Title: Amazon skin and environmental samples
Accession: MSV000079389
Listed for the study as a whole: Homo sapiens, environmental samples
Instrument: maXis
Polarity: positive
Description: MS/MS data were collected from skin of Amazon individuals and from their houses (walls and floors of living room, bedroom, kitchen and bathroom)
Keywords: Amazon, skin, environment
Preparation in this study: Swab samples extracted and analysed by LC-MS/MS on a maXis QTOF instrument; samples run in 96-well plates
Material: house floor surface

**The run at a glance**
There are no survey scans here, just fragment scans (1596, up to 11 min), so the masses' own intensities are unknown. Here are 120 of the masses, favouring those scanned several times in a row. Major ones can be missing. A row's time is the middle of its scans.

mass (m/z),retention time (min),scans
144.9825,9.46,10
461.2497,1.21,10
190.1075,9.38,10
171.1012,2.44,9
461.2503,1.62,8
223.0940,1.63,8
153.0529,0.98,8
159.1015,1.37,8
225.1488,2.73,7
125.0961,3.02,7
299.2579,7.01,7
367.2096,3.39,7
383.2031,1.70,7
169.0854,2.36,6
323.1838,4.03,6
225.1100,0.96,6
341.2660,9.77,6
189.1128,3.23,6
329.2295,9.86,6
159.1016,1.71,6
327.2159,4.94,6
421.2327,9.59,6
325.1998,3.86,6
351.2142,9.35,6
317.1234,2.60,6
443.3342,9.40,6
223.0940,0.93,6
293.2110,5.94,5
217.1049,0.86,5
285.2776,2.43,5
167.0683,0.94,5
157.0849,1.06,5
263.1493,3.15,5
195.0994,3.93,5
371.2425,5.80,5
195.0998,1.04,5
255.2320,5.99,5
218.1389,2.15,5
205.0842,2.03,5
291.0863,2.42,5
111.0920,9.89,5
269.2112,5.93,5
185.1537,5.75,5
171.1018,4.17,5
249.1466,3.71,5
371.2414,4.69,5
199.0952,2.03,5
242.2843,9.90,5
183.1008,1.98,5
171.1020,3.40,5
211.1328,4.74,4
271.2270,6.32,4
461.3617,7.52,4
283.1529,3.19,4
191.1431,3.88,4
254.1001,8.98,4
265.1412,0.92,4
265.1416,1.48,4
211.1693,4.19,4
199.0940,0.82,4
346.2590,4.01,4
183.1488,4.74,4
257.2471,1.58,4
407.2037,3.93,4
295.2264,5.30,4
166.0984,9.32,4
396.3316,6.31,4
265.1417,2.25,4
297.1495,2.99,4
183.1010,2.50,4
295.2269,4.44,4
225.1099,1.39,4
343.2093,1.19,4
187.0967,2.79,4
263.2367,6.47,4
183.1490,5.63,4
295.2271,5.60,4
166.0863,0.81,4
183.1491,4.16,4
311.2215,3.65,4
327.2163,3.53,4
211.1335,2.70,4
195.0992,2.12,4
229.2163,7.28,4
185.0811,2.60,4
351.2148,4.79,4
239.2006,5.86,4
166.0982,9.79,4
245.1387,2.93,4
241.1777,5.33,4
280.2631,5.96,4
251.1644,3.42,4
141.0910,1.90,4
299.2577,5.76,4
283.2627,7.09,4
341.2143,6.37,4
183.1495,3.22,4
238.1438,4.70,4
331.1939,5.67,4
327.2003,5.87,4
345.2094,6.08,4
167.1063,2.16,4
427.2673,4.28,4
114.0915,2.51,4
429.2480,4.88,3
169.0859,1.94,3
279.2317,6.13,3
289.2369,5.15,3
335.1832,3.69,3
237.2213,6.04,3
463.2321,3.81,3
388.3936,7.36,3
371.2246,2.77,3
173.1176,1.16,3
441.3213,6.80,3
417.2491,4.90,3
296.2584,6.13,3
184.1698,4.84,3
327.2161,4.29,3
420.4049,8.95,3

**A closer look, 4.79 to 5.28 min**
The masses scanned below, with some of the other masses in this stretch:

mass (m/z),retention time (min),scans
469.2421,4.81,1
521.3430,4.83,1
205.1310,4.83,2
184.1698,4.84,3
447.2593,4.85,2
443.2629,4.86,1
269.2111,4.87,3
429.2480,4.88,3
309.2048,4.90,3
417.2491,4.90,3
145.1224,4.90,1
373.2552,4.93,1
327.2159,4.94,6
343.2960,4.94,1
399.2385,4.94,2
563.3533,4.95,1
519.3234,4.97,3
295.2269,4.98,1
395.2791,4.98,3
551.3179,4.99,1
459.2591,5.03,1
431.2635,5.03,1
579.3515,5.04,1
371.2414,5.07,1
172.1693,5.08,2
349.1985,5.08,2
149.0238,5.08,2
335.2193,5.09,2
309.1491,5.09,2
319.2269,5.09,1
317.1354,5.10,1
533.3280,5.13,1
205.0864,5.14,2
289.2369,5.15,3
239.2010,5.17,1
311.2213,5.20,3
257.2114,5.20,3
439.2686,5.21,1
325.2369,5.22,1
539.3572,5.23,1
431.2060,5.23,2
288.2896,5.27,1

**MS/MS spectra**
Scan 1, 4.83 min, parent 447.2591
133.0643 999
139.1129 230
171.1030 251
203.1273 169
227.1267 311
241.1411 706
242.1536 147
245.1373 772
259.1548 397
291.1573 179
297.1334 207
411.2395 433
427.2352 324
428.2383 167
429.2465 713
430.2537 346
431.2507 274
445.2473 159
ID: Ion formula probably C22H39O9+.
Assigned peaks:
- 430.2537 C22H38O8+•
- 429.2465 C22H37O8+
- 428.2383 C22H36O8+•
- 411.2395 C22H35O7+
- 259.1548 C13H23O5+
- 245.1373 C12H21O5+
- 227.1267 C12H19O4+
- 203.1273 C10H19O4+
- 133.0643 C9H9O+

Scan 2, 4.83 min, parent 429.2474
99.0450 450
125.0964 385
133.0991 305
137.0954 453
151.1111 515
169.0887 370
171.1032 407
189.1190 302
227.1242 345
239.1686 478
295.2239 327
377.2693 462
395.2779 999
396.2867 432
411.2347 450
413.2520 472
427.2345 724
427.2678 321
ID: Precursor loses H2O to 411.2347. Fragments with one fitting formula: 99.0450 C5H7O2+.

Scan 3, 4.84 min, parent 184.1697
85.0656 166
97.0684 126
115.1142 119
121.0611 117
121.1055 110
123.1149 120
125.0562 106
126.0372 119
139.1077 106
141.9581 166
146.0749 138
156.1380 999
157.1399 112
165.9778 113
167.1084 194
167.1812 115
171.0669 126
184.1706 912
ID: C11H22NO+; most likely C11H21NO as [M+H]+. No structure assigned.

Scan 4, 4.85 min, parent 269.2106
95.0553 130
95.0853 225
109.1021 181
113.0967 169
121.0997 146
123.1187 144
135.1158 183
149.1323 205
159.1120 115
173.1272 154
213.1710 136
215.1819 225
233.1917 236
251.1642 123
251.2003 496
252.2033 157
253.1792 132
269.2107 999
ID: Ion formula probably C16H29O3+.

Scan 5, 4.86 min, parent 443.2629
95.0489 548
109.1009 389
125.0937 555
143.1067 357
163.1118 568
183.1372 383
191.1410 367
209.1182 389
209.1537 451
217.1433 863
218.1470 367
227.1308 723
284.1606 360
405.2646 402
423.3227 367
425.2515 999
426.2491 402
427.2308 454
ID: Precursor loses H2O to 425.2515. Fragments with one fitting formula: 109.1009 C8H13+. Formula candidates: C22H36N4NaO4+ 0.09.

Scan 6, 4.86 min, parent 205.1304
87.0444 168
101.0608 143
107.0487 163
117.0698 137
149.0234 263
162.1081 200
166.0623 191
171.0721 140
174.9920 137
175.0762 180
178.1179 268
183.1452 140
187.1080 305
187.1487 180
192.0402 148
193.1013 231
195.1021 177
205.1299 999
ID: Ion formula probably C10H18N2NaO+. This ion alone may not settle the call. Some main peaks are unassigned, so the spectrum may be mixed.

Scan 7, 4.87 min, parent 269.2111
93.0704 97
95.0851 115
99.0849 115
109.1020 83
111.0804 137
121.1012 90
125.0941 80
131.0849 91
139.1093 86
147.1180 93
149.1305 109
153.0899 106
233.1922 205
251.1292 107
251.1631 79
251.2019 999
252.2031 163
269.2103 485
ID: Ion formula C16H29O3+; adduct and structure open. Confidence 0.96.
Assigned peaks:
- 269.2103 C16H29O3+ precursor
- 251.2019 C16H27O2+
- 131.0849 C10H11+
- 121.1012 C9H13+
- 111.0804 C7H11O+
- 109.1020 C8H13+
- 95.0851 C7H11+
- 93.0704 C7H9+
Possible structures for C16H28O3 [M+H]+ (probability):
- 2-heptyl-6-hydroxy-2,3,6,7,8,9-hexahydrooxecin-10-one, CCCCCCCC1CC=CC(O)CCCC(=O)O1 0.20
- 7,18-dioxabicyclo[15.1.0]octadecan-8-one, O=C1CCCCCCCCC2OC2CCCCCO1 0.03
- something else 0.77

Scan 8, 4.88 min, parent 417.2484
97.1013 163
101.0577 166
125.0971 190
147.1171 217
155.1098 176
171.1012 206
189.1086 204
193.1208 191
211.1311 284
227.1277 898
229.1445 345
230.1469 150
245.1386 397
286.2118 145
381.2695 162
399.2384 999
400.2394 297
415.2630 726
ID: Ion formula C21H37O8+; adduct and structure open.

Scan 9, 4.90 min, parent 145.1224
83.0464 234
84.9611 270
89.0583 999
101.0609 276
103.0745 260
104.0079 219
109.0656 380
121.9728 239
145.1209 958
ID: Ion formula C8H17O2+; adduct and structure open. A better scan would help confirm this.

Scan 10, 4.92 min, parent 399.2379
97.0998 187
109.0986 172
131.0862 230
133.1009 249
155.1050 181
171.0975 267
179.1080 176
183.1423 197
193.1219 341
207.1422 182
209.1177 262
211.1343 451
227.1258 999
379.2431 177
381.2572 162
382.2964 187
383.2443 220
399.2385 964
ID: Ion formula probably C21H35O7+.

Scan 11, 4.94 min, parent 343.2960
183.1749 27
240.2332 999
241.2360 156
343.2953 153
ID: Ion formula C19H39N2O3+; adduct and structure open. Confidence 1.00. Class: Carboxylic acids and derivatives.
Assigned peaks:
- 343.2953 C19H39N2O3+ precursor
- 240.2332 C15H30NO+

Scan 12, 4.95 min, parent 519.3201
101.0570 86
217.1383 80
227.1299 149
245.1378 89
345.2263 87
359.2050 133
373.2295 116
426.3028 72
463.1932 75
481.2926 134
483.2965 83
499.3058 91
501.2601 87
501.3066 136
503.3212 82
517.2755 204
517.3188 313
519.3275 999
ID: Precursor loses H2O to 501.3066, 2 H2O to 483.2965.

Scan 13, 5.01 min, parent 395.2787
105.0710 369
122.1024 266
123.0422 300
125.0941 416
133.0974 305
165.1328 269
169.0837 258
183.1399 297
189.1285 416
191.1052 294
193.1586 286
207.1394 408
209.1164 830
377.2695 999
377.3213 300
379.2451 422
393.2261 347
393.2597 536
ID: Ion formula C23H39O5+; adduct and structure open. A better scan would help confirm this.

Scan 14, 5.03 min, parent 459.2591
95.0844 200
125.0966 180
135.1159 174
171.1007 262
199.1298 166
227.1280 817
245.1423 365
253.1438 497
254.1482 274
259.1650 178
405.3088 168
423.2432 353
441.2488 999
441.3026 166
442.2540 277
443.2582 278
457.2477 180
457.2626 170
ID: Ion formula probably C23H39O9+. This spectrum alone may not be enough to confirm it.

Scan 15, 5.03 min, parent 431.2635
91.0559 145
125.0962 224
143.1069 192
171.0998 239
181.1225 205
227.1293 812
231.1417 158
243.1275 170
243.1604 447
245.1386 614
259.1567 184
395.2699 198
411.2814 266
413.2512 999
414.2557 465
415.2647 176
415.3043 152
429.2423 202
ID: Precursor loses H2O to 413.2512. Fragments with one fitting formula: 143.1069 C8H15O2+.

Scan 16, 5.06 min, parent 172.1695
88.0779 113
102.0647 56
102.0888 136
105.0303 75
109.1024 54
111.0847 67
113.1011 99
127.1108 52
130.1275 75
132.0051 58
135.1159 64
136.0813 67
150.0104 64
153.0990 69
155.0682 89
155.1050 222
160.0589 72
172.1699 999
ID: Ion formula probably C10H22NO+.

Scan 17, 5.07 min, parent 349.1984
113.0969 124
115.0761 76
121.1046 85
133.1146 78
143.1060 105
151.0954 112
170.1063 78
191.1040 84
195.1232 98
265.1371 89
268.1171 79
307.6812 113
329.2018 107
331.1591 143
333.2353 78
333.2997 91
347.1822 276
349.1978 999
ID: Ion formula C18H30NaO5+; adduct and structure open. This ion alone may not settle the call.

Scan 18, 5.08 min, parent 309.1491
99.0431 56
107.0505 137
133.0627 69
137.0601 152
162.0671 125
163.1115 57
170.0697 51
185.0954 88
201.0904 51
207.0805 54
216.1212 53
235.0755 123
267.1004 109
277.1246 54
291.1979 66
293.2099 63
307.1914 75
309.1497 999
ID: Ion formula probably C20H21O3+.

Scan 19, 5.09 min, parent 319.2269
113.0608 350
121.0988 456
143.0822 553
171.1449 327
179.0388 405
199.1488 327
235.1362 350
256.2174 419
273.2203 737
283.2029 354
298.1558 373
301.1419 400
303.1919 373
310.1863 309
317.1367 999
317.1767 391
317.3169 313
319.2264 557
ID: Ion formula C20H31O3+; adduct and structure open. Some main peaks are unassigned, so the spectrum may be mixed.

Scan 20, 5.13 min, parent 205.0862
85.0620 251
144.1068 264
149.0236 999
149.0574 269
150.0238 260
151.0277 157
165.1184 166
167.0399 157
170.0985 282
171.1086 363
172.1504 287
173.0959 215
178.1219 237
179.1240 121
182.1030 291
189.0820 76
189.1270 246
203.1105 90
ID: Ion formula probably C12H13O3+. Some main peaks are unassigned, so the spectrum may be mixed.

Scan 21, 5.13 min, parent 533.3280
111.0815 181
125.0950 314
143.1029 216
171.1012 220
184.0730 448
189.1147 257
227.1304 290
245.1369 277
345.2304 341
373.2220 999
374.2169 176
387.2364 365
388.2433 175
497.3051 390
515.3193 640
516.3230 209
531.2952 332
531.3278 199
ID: Precursor loses 2 H2O to 497.3051. Fragments with one fitting formula: 111.0815 C7H11O+.

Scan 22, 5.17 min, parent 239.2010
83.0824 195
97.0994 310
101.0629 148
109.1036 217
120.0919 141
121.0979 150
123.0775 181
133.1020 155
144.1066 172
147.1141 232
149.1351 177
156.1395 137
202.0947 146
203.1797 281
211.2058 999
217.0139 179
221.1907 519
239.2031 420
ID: Ion formula C15H27O2+; adduct and structure open. Some main peaks are unassigned, so the spectrum may be mixed.

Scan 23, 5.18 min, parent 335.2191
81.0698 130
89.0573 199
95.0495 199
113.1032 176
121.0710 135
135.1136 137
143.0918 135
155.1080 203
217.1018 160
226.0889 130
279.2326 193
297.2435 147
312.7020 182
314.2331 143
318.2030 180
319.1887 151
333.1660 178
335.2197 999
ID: Ion formula probably C18H32NaO4+. A better scan would help confirm this.

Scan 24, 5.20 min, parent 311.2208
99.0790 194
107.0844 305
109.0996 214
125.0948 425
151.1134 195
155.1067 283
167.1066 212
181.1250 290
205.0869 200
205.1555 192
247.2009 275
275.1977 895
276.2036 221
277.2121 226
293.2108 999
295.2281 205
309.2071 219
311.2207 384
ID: Ion formula C18H31O4+; adduct and structure open. A better scan would help confirm this.

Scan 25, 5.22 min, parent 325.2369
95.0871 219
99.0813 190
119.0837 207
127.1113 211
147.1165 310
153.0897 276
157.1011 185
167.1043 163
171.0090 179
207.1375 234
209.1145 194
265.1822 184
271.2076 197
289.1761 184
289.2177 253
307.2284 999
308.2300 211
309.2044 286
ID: Ion formula probably C19H33O4+.

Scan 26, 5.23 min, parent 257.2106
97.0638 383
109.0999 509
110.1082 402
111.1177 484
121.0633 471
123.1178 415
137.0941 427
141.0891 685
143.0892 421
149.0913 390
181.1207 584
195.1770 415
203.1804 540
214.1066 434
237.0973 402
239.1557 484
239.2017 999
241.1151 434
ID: Ion formula probably C15H29O3+.

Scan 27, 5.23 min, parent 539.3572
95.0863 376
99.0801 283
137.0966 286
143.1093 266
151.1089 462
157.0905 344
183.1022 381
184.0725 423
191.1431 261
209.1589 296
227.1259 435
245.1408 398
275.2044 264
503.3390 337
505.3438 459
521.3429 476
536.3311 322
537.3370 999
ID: Fragments with one fitting formula: 137.0966 C9H13O+, 95.0863 C7H11+.

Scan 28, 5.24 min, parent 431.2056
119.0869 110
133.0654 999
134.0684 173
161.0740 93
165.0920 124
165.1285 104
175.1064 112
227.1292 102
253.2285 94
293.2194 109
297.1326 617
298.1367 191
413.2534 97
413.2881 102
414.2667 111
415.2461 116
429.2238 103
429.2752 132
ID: Ion formula probably C24H31O7+. A better scan would help confirm this. Confidence 0.73.
Assigned peaks:
- 297.1326 C15H21O6+
- 227.1292 C12H19O4+
- 165.0920 C10H13O2+
- 133.0654 C9H9O+

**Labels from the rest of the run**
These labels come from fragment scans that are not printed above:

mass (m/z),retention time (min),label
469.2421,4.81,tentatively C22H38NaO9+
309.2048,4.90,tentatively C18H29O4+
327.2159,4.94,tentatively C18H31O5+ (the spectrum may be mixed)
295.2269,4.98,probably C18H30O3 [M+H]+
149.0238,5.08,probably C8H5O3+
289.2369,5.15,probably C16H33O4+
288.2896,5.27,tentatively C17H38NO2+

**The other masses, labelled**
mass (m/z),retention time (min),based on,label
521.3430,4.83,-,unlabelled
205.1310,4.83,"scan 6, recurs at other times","tentatively C10H18N2NaO+ (the spectrum may be mixed) (perhaps background, or a peak's tail)"
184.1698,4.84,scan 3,probably C11H21NO [M+H]+
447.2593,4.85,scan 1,tentatively C22H39O9+
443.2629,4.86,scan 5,unlabelled
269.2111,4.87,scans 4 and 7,tentatively C16H29O3+
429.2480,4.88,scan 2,unlabelled
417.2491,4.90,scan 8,probably C21H37O8+
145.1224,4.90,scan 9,probably C8H17O2+
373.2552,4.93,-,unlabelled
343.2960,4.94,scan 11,C19H39N2O3+
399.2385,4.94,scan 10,tentatively C21H35O7+
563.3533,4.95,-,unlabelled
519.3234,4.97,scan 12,unlabelled
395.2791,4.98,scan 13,probably C23H39O5+
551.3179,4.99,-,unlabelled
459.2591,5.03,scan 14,tentatively C23H39O9+
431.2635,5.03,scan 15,unlabelled
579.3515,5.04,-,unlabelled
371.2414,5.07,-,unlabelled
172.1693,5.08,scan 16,tentatively C10H22NO+
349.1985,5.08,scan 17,probably C18H30NaO5+
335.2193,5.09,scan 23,tentatively C18H32NaO4+
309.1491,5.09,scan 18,tentatively C20H21O3+
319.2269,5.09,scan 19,probably C20H31O3+ (the spectrum may be mixed)
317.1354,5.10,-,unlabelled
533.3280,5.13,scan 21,unlabelled
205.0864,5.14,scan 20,tentatively C12H13O3+ (the spectrum may be mixed)
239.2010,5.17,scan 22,probably C15H27O2+ (the spectrum may be mixed)
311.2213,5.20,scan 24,probably C18H31O4+
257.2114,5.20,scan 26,tentatively C15H29O3+
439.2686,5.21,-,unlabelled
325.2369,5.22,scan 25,tentatively C19H33O4+
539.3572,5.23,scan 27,unlabelled
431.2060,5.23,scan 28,tentatively C24H31O7+